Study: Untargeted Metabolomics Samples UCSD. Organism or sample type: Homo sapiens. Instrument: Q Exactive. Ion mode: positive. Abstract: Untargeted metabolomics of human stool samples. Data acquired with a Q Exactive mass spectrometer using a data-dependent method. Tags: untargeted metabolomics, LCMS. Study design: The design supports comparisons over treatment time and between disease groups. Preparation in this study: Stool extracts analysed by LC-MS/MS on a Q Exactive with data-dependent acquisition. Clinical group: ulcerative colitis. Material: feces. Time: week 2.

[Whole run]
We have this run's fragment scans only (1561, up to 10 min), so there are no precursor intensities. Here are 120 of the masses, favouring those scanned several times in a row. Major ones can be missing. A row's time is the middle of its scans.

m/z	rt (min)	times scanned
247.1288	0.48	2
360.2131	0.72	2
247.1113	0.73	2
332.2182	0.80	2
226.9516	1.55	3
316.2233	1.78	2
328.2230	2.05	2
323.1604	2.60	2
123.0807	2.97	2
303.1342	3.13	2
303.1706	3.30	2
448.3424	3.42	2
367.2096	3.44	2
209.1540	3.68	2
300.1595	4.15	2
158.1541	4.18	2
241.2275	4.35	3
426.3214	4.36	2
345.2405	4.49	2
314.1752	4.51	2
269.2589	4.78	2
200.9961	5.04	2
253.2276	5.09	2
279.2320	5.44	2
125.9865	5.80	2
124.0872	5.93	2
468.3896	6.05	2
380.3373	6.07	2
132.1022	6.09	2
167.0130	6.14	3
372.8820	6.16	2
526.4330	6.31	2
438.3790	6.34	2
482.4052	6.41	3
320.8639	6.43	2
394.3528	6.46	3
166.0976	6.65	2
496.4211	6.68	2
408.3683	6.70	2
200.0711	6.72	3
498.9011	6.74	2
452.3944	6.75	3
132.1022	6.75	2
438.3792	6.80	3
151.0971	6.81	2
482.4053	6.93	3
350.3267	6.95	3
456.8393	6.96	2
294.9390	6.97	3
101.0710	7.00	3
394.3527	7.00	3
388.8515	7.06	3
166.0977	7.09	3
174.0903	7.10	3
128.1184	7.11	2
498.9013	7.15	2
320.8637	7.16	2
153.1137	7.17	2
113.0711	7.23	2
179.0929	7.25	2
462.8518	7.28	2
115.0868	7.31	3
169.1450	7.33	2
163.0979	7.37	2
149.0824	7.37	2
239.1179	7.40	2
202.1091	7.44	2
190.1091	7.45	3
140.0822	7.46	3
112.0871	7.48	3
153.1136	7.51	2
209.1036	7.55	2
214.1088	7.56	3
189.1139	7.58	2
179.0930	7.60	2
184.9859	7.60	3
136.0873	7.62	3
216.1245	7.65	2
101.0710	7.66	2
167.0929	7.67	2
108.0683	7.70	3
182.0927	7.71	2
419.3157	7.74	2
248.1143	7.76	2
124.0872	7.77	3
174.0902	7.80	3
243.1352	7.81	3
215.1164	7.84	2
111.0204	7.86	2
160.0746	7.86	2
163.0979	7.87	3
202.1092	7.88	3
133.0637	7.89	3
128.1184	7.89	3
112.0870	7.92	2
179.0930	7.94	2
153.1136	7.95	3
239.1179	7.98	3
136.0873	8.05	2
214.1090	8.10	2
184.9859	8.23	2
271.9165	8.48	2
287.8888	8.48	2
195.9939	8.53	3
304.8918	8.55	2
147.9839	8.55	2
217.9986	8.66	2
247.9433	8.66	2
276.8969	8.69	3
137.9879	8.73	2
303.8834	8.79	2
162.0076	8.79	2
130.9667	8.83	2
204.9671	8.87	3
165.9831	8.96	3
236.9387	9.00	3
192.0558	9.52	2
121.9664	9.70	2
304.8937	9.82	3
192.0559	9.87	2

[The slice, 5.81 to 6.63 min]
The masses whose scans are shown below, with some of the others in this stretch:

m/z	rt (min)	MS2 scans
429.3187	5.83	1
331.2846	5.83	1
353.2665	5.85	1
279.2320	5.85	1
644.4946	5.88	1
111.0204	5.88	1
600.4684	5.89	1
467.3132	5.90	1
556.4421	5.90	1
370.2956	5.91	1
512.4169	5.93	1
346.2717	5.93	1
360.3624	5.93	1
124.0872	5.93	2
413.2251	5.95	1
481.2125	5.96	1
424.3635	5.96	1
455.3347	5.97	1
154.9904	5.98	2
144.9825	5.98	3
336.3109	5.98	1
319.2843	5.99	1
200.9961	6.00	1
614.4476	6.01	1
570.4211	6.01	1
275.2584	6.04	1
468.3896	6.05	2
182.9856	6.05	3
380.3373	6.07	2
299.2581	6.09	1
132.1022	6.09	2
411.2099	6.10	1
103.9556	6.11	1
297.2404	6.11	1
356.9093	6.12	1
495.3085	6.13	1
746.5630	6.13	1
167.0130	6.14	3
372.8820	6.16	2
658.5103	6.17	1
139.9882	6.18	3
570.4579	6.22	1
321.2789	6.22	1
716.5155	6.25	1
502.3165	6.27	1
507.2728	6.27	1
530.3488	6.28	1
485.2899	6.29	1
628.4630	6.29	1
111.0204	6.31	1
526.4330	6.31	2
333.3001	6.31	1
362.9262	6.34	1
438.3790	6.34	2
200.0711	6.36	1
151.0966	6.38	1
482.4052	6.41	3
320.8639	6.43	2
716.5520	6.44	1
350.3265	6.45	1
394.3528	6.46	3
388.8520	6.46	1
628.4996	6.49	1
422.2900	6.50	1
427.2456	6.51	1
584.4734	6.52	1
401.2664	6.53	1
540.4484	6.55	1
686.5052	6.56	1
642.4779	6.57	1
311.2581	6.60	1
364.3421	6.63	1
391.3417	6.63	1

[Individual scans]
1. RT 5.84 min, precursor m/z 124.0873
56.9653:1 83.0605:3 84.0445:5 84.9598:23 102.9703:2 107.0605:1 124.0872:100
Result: Tentative composition C6H10N3+. The call may need more than this one scan.

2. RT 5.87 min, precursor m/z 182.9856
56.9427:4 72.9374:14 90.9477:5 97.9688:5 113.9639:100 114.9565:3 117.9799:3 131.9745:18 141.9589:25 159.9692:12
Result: Likely inorganic or metal-containing ion. (p = 0.80)

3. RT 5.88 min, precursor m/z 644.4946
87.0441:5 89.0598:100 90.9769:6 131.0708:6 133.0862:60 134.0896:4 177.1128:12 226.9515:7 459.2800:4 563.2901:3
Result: C32H70NO11+; most likely C32H66O11 as [M+NH4]+. No structure assigned. (p = 0.87). Likely class: Organooxygen compounds.
Fragment ions:
87.0441 C4H7O2+
89.0598 C4H9O2+
131.0708 C6H11O3+
133.0862 C6H13O3+
177.1128 C8H17O4+
459.2800 C20H43O11+
Ranked candidates for C32H66O11 [M+NH4]+:
CCCCCCCCCCCCOCCOCCOCCOCCOCCOCCOCCOCCOCCOCCO: 0.37
CC(C)CC(C)CC(CC(C)C)OCCOCCOCCOCCOCCOCCOCCOCCOCCOCCO: 0.06
CCCCCCCCCCC(C)OCCOCCOCCOCCOCCOCCOCCOCCOCCOCCO (in silico): 0.04
not listed: 0.53

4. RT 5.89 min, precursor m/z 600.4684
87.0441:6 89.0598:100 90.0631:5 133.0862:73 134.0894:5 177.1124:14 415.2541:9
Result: Likely Polidocanol, CCCCCCCCCCCCOCCOCCOCCOCCOCCOCCOCCOCCOCCO or a close isomer (C30H62O10, [M+NH4]+). (p = 0.86). Likely class: Organooxygen compounds.
Fragment ions:
87.0441 C4H7O2+
89.0598 C4H9O2+
133.0862 C6H13O3+
177.1124 C8H17O4+
415.2541 C18H39O10+

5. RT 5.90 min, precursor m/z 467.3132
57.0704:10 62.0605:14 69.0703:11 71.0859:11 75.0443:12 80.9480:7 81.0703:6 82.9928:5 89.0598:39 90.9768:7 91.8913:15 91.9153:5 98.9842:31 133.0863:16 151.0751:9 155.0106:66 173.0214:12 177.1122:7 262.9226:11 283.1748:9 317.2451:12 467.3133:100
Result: C28H44NaO4+; most likely C28H44O4 as [M+Na]+. No structure assigned. A better scan would help confirm this. (p = 0.70).
Fragment ions:
57.0704 C4H9+
69.0703 C5H9+
71.0859 C5H11+
75.0443 C3H7O2+
81.0703 C6H9+
151.0751 C9H11O2+
173.0214 C8H6NaO3+
317.2451 C19H34NaO2+
467.3133 C28H44NaO4+ (precursor)

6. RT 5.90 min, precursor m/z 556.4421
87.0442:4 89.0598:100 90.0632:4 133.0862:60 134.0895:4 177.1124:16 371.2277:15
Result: Likely Octaethylene glycol monododecyl ether, CCCCCCCCCCCCOCCOCCOCCOCCOCCOCCOCCOCCO or a close isomer (C28H58O9, [M+NH4]+). (p = 0.74). Likely class: Organooxygen compounds.
Fragment ions:
89.0598 C4H9O2+
133.0862 C6H13O3+
177.1124 C8H17O4+
371.2277 C16H35O9+

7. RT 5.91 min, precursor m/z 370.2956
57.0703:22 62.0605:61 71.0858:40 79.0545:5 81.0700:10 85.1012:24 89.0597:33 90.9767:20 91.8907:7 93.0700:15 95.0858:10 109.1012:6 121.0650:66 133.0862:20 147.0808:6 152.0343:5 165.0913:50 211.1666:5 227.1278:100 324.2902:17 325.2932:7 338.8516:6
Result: Ion formula C21H40NO4+; adduct and structure open. (p = 1.00). Likely class: Phenol ethers.
Fragment ions:
57.0703 C4H9+
71.0858 C5H11+
79.0545 C6H7+
81.0700 C6H9+
85.1012 C6H13+
93.0700 C7H9+
95.0858 C7H11+
109.1012 C8H13+
121.0650 C8H9O+
147.0808 C10H11O+
165.0913 C10H13O2+
227.1278 C12H19O4+
324.2902 C20H38NO2+ (CH2O2 lost)

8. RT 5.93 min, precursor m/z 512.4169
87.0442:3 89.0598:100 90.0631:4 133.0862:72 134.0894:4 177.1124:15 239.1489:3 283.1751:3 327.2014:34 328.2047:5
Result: C26H58NO8+; most likely C26H54O8 as [M+NH4]+. No structure assigned. (p = 0.96). Likely class: Organooxygen compounds.
Fragment ions:
89.0598 C4H9O2+
133.0862 C6H13O3+
177.1124 C8H17O4+
327.2014 C14H31O8+

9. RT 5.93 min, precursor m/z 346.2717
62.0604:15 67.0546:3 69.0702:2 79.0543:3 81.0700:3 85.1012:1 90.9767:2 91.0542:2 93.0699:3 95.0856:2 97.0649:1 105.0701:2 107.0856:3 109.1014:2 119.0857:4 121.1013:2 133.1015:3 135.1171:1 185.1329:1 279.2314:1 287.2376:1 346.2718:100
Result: Tentatively the lipid NAE 18:2 (C20H37NO2, [M+Na]+). (p = 0.57).
Fragment ions:
62.0604 C2H8NO+
67.0546 C5H7+
69.0702 C5H9+
79.0543 C6H7+
81.0700 C6H9+
85.1012 C6H13+
91.0542 C7H7+
93.0699 C7H9+
95.0856 C7H11+
97.0649 C6H9O+
105.0701 C8H9+
107.0856 C8H11+
109.1014 C8H13+
119.0857 C9H11+
121.1013 C9H13+
133.1015 C10H13+
135.1171 C10H15+
185.1329 C14H17+
279.2314 C18H31O2+ (C2H6NNa lost)
287.2376 C20H31O+
346.2718 C20H37NNaO2+ (precursor)

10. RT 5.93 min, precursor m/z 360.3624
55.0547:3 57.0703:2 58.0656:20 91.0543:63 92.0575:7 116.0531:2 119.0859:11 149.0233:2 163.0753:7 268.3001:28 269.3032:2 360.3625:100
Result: [M]+ of C25H46N: Cetalkonium, CCCCCCCCCCCCCCCC[N+](C)(C)Cc1ccccc1, or an isomer much like it. (p = 0.93). Likely class: Benzene and substituted derivatives.
Fragment ions:
55.0547 C4H7+
58.0656 C3H8N+
91.0543 C7H7+
119.0859 C9H11+
268.3001 C18H38N+ (C7H8 lost)
360.3625 C25H46N+ (precursor)

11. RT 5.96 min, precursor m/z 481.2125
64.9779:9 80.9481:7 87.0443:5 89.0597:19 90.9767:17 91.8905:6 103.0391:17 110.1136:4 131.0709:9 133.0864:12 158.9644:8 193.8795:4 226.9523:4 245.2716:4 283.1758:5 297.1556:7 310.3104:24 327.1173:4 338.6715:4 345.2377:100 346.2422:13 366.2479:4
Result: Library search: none. No formula scored well. Fragments with one fitting formula: 133.0864 C6H13O3+, 131.0709 C6H11O3+, 103.0391 C4H7O3+, 89.0597 C4H9O2+. Often a marker: 89.0597 (polyethylene glycol unit); isomers are possible.

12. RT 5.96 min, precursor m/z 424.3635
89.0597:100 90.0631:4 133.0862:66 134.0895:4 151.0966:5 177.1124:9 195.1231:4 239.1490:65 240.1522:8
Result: Likely Laureth-5, CCCCCCCCCCCCOCCOCCOCCOCCOCCO or a close isomer (C22H46O6, [M+NH4]+). (p = 0.78). Likely class: Organooxygen compounds.
Fragment ions:
151.0966 C6H15O4+
195.1231 C8H19O5+
239.1490 C10H23O6+
Ranked candidates for C22H46O6 [M+NH4]+:
Laureth-5, CCCCCCCCCCCCOCCOCCOCCOCCOCCO: 0.49
CCCCCCCCCCC(C)OCCOCCOCCOCCOCCO: 0.17
CCCCCCCCCC(CC)OCCOCCOCCOCCOCCO: 0.09
CCCCCCCC(CCCC)OCCOCCOCCOCCOCCO: 0.04
not listed: 0.21

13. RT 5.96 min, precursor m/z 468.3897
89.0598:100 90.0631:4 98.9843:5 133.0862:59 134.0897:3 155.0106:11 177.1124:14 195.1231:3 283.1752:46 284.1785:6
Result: C24H54NO7+; most likely C24H50O7 as [M+NH4]+. No structure assigned. (p = 0.89). Likely class: Organooxygen compounds.
Fragment ions:
283.1752 C12H27O7+
Ranked candidates for C24H50O7 [M+NH4]+:
Hexaethylene glycol monododecyl ether, CCCCCCCCCCCCOCCOCCOCCOCCOCCOCCO: 0.15
CCCCCCCCCCC(C)OCCOCCOCCOCCOCCOCCO (in silico): 0.05
CCCCCCCC(CCCC)OCCOCCOCCOCCOCCOCCO: 0.04
not listed: 0.76

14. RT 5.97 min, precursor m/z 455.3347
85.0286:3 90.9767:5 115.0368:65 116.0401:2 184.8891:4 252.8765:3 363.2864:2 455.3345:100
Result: C24H48NaO6+; most likely C24H48O6 as [M+Na]+. No structure assigned. A better scan would help confirm this. (p = 0.93).
Fragment ions:
85.0286 C4H5O2+
115.0368 C3H8NaO3+
455.3345 C24H48NaO6+ (precursor)

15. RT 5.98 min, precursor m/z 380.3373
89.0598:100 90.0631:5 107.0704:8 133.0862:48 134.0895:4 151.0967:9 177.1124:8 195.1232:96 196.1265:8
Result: [M+NH4]+ of C20H42O5; a weak lead is 3,6,9,12-Tetraoxatetracosan-1-ol, CCCCCCCCCCCCOCCOCCOCCOCCO or something close to it. (p = 0.69). Likely class: Organooxygen compounds.
Fragment ions:
107.0704 C4H11O3+
151.0967 C6H15O4+
195.1232 C8H19O5+

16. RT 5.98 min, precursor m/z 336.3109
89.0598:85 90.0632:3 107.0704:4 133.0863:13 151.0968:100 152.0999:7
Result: Likely Triethylene Glycol Monododecyl Ether, CCCCCCCCCCCCOCCOCCOCCO or a close isomer (C18H38O4, [M+NH4]+). (p = 0.78). Likely class: Organooxygen compounds.
Fragment ions:
107.0704 C4H11O3+
151.0968 C6H15O4+

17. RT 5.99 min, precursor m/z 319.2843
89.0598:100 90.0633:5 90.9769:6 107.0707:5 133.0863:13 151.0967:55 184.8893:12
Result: Appears at about the same time as scan 16, and together they fit one molecule, C18H38O4, as [M+NH4]+ there and [M+H]+ here. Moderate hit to Triethylene Glycol Monododecyl Ether, CCCCCCCCCCCCOCCOCCOCCO; C18H38O4 as [M+H]+. The formula is firmer than the structure. The spectrum does not place double bonds or branches.
Fragment ions:
107.0707 C4H11O3+
151.0967 C6H15O4+

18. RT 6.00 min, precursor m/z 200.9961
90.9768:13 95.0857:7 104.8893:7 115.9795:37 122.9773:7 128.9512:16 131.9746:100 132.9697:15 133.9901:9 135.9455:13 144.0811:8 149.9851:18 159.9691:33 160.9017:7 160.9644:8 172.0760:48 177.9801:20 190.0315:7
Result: Likely inorganic or metal-containing ion. (p = 0.80)

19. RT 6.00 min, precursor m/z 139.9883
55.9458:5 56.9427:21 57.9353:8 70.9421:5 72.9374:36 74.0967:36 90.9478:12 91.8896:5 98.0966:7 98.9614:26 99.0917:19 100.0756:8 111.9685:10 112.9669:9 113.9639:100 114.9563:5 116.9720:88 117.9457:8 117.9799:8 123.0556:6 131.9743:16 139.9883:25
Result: Likely inorganic or metal-containing ion. (p = 0.80)

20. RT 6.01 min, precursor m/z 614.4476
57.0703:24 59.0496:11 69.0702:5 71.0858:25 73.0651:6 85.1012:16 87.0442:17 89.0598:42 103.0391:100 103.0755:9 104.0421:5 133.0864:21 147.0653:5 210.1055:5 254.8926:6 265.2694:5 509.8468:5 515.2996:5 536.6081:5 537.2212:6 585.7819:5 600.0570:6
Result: Likely CCCCCCCCCCCCOCCOCCOCCOCCOCCOCCOCCOCCOCC(=O)O or a close isomer (C30H60O11, [M+NH4]+). (p = 0.70). Likely class: Carboxylic acids and derivatives.
Fragment ions:
57.0703 C4H9+
59.0496 C3H7O+
69.0702 C5H9+
71.0858 C5H11+
73.0651 C4H9O+
85.1012 C6H13+
87.0442 C4H7O2+
89.0598 C4H9O2+
103.0391 C4H7O3+
103.0755 C5H11O2+
133.0864 C6H13O3+
147.0653 C6H11O4+

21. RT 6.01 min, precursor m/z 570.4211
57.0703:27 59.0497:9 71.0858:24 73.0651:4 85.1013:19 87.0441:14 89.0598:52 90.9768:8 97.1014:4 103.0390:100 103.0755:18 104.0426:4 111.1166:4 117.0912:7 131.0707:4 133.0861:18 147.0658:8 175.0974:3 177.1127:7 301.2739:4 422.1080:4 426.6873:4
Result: [M+NH4]+ of C28H56O10; a weak lead is CCCCCCCCCCCCOCCOCCOCCOCCOCCOCCOCCOCC(=O)O or something close to it. (p = 0.53). Likely class: Carboxylic acids and derivatives.
Fragment ions:
57.0703 C4H9+
59.0497 C3H7O+
71.0858 C5H11+
85.1013 C6H13+
87.0441 C4H7O2+
89.0598 C4H9O2+
103.0390 C4H7O3+
103.0755 C5H11O2+
117.0912 C6H13O2+
131.0707 C6H11O3+
133.0861 C6H13O3+
147.0658 C6H11O4+
177.1127 C8H17O4+

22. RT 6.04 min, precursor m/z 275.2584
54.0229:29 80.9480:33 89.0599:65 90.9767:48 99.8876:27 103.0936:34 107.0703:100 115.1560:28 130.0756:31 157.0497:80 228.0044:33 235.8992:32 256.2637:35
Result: Ion formula C16H35O3+; adduct and structure open. A better scan would help confirm this.

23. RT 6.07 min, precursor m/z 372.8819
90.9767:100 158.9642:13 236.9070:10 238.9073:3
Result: Likely inorganic or metal-containing ion. (p = 0.80)

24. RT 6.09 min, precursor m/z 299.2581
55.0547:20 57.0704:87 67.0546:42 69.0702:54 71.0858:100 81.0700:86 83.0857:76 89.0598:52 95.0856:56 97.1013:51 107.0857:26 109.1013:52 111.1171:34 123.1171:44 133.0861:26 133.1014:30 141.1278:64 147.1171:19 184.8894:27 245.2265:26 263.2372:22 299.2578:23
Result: C18H35O3+; most likely C18H34O3 as [M+H]+. No structure assigned. (p = 0.81). Likely class: Fatty Acyls.
Fragment ions:
55.0547 C4H7+
57.0704 C4H9+
67.0546 C5H7+
69.0702 C5H9+
71.0858 C5H11+
81.0700 C6H9+
83.0857 C6H11+
95.0856 C7H11+
97.1013 C7H13+
107.0857 C8H11+
109.1013 C8H13+
111.1171 C8H15+
123.1171 C9H15+
133.1014 C10H13+
141.1278 C9H17O+
147.1171 C11H15+
245.2265 C18H29+ (3 H2O lost)
263.2372 C18H31O+ (2 H2O lost)
299.2578 C18H35O3+ (precursor)
Ranked candidates for C18H34O3 [M+H]+:
9-Oxooctadecanoic acid, CCCCCCCCCC(=O)CCCCCCCC(=O)O: 0.46
10-Oxooctadecanoic acid, CCCCCCCCC(=O)CCCCCCCCC(=O)O: 0.05
FA 18:1+1O, CCCCCCCCC1OC1CCCCCCCC(=O)O: 0.04
not listed: 0.45

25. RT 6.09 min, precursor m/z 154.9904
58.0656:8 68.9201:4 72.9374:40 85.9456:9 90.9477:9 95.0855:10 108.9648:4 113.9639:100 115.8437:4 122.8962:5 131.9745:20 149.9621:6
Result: Likely inorganic or metal-containing ion. (p = 0.80)

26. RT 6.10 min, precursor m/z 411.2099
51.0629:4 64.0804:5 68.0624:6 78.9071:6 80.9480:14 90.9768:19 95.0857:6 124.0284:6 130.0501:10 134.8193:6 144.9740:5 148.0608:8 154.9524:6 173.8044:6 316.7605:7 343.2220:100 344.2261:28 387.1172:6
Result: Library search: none. No formula scored well. Fragments with one fitting formula: 148.0608 C5H10NO4+, 130.0501 C5H8NO3+, 95.0857 C7H11+.

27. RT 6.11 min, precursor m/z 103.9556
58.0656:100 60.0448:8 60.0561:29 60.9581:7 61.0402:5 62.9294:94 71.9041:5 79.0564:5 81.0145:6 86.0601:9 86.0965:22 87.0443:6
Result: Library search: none. No formula scored well.

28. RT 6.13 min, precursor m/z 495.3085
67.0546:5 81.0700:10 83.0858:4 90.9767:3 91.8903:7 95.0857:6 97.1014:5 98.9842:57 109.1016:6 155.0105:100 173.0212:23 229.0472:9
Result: C24H48O8P+; most likely C24H47O8P as [M+H]+. No structure assigned. (p = 0.99). Likely class: Glycerophospholipids.
Fragment ions:
67.0546 C5H7+
81.0700 C6H9+
83.0858 C6H11+
95.0857 C7H11+
97.1014 C7H13+
98.9842 H4O4P+
109.1016 C8H13+
155.0105 C3H8O5P+
173.0212 C3H10O6P+
229.0472 C6H14O7P+

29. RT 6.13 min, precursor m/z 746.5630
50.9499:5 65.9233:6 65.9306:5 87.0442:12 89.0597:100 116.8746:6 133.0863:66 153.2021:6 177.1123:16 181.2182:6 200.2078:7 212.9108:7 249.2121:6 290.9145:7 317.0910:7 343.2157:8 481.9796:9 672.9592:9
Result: C37H80NO13+; most likely C37H76O13 as [M+NH4]+. No structure assigned. (p = 0.85). Likely class: Organooxygen compounds.
Fragment ions:
87.0442 C4H7O2+
89.0597 C4H9O2+
133.0863 C6H13O3+
177.1123 C8H17O4+
Ranked candidates for C37H76O13 [M+NH4]+:
CCCCCCCCCCCCCOCCOCCOCCOCCOCCOCCOCCOCCOCCOCCOCCOCCO: 0.46
CC(C)CCCCCCCCCCOCCOCCOCCOCCOCCOCCOCCOCCOCCOCCOCCOCCO: 0.04
not listed: 0.50

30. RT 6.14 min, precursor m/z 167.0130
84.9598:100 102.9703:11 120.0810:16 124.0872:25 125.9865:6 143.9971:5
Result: Likely calcium adduct ion: CaC5H7N2O2+. (p = 0.89)

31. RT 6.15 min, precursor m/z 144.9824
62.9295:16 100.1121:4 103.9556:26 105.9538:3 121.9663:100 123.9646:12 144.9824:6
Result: Likely inorganic or metal-containing ion. (p = 0.80)

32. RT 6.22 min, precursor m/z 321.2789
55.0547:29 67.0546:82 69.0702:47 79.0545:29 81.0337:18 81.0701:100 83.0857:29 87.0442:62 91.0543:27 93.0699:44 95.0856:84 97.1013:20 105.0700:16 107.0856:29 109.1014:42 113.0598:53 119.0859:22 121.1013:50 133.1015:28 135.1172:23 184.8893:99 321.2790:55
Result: Ion formula C21H37O2+; adduct and structure open. (p = 1.00).
Fragment ions:
55.0547 C4H7+
67.0546 C5H7+
69.0702 C5H9+
79.0545 C6H7+
81.0337 C5H5O+
81.0701 C6H9+
83.0857 C6H11+
87.0442 C4H7O2+
91.0543 C7H7+
93.0699 C7H9+
95.0856 C7H11+
97.1013 C7H13+
105.0700 C8H9+
107.0856 C8H11+
109.1014 C8H13+
113.0598 C6H9O2+
119.0859 C9H11+
121.1013 C9H13+
133.1015 C10H13+
135.1172 C10H15+
321.2790 C21H37O2+ (precursor)

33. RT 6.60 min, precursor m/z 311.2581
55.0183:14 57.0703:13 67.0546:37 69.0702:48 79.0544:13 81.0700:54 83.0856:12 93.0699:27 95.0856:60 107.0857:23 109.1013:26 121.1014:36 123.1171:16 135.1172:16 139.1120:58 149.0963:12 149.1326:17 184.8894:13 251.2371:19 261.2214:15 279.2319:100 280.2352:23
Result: Ion formula C19H35O3+; adduct and structure open. (p = 1.00). Likely class: Fatty Acyls.
Fragment ions:
55.0183 C3H3O+
57.0703 C4H9+
67.0546 C5H7+
69.0702 C5H9+
79.0544 C6H7+
81.0700 C6H9+
83.0856 C6H11+
93.0699 C7H9+
95.0856 C7H11+
107.0857 C8H11+
109.1013 C8H13+
121.1014 C9H13+
123.1171 C9H15+
135.1172 C10H15+
139.1120 C9H15O+
149.0963 C10H13O+
149.1326 C11H17+
251.2371 C17H31O+ (C2H4O2 lost)
261.2214 C18H29O+
279.2319 C18H31O2+ (CH4O lost)

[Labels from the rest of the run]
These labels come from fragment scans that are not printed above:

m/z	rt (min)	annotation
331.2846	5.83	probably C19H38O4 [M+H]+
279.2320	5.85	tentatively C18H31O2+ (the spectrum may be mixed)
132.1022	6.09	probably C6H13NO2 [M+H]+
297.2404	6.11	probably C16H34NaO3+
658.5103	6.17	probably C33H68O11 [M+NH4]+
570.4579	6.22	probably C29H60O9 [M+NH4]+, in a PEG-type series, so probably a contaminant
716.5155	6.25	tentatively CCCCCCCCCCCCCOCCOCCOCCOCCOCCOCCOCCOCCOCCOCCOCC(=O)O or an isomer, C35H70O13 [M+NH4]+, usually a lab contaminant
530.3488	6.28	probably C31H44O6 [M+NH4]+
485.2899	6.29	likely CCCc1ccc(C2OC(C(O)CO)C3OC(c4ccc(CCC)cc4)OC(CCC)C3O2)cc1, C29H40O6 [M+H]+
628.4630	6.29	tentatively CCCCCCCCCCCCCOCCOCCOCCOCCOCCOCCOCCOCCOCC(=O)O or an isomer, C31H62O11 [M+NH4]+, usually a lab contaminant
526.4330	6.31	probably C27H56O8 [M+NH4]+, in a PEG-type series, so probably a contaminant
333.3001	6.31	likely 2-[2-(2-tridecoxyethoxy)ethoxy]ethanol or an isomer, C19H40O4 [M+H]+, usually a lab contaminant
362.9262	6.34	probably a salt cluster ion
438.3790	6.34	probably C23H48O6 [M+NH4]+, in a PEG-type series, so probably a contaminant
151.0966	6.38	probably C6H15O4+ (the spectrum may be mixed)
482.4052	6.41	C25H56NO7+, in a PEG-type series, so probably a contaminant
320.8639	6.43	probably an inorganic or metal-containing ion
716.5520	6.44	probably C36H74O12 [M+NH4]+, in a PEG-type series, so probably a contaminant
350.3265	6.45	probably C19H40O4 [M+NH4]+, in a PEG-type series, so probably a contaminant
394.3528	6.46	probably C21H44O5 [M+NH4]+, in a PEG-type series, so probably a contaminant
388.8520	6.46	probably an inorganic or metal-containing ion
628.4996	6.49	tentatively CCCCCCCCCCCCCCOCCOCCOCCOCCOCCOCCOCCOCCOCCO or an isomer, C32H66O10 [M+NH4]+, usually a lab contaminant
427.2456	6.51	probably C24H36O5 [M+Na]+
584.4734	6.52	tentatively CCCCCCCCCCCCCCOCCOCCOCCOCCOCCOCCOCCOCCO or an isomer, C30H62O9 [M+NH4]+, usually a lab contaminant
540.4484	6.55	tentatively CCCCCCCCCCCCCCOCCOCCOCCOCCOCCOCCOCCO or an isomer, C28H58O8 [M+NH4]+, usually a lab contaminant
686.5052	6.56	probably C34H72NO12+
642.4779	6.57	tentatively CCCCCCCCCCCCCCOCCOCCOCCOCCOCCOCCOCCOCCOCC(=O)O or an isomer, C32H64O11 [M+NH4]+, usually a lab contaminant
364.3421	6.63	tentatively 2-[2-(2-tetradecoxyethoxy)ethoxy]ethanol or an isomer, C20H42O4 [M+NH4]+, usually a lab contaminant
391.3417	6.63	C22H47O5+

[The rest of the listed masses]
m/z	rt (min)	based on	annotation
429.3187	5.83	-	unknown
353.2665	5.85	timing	probably [M+Na]+ of the molecule that gives 331.2846 (C19H38O4)
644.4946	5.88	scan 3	probably C32H66O11 [M+NH4]+, in a PEG-type series, so probably a contaminant
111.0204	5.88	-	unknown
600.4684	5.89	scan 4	likely Polidocanol or an isomer, C30H62O10 [M+NH4]+, usually a lab contaminant
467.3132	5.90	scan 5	probably C28H44O4 [M+Na]+
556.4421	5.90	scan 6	likely Octaethylene glycol monododecyl ether or an isomer, C28H58O9 [M+NH4]+, usually a lab contaminant
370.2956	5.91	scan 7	C21H40NO4+
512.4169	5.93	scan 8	probably C26H54O8 [M+NH4]+, in a PEG-type series, so probably a contaminant
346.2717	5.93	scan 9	tentatively NAE 18:2, C20H37NO2 [M+Na]+
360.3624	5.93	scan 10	Cetalkonium or an isomer, C25H46N [M]+, usually a lab contaminant
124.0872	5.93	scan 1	tentatively C6H10N3+
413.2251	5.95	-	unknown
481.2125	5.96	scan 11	unknown
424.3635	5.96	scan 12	likely Laureth-5 or an isomer, C22H46O6 [M+NH4]+, usually a lab contaminant
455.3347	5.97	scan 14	probably C24H48O6 [M+Na]+
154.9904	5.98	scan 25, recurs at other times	probably an inorganic or metal-containing ion (perhaps background, or a peak's tail)
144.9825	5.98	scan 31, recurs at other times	probably an inorganic or metal-containing ion (perhaps background, or a peak's tail)
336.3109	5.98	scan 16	likely Triethylene Glycol Monododecyl Ether or an isomer, C18H38O4 [M+NH4]+, usually a lab contaminant
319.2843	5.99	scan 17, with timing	probably [M+H]+ of the molecule that gives 336.3109 (likely Triethylene Glycol Monododecyl Ether or an isomer), usually a lab contaminant
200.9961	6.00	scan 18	probably an inorganic or metal-containing ion
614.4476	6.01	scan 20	likely CCCCCCCCCCCCOCCOCCOCCOCCOCCOCCOCCOCCOCC(=O)O or an isomer, C30H60O11 [M+NH4]+, usually a lab contaminant
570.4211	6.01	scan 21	tentatively CCCCCCCCCCCCOCCOCCOCCOCCOCCOCCOCCOCC(=O)O or an isomer, C28H56O10 [M+NH4]+, usually a lab contaminant
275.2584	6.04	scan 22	probably C16H35O3+
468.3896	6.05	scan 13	probably C24H50O7 [M+NH4]+, in a PEG-type series, so probably a contaminant
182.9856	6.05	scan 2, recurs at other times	probably an inorganic or metal-containing ion (perhaps background, or a peak's tail)
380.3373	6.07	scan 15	tentatively 3,6,9,12-Tetraoxatetracosan-1-ol or an isomer, C20H42O5 [M+NH4]+, usually a lab contaminant
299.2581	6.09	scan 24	probably C18H34O3 [M+H]+
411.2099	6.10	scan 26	unknown
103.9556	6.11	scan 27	unknown
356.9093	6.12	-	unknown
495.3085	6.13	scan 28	probably C24H47O8P [M+H]+
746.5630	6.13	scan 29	probably C37H76O13 [M+NH4]+
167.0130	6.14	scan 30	probably a calcium adduct ion
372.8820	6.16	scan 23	probably an inorganic or metal-containing ion
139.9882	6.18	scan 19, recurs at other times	probably an inorganic or metal-containing ion (perhaps background, or a peak's tail)
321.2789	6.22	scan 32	C21H37O2+
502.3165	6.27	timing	probably [M+NH4]+ of the molecule that gives 485.2899 (C29H40O6)
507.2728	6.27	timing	probably [M+Na]+ of the molecule that gives 485.2899 (C29H40O6)
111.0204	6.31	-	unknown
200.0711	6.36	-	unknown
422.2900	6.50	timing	probably [M+NH4]+ of the molecule that gives 427.2456 (C24H36O5)
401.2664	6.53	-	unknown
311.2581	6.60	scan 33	C19H35O3+

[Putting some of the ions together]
- At 5.83 min, 2 masses probably come from one molecule, C19H38O4: 331.2846 [M+H]+ and 353.2665 [M+Na]+.
- At 5.98 min, 2 masses probably come from one molecule, likely Triethylene Glycol Monododecyl Ether or an isomer (C18H38O4), usually a lab contaminant: 336.3109 [M+NH4]+ and 319.2843 [M+H]+.
- At 6.29 min, 3 masses probably come from one molecule, likely CCCc1ccc(C2OC(C(O)CO)C3OC(c4ccc(CCC)cc4)OC(CCC)C3O2)cc1 (C29H40O6): 485.2899 [M+H]+, 507.2728 [M+Na]+ and 502.3165 [M+NH4]+.
- At 6.51 min, 2 masses probably come from one molecule, C24H36O5: 427.2456 [M+Na]+ and 422.2900 [M+NH4]+.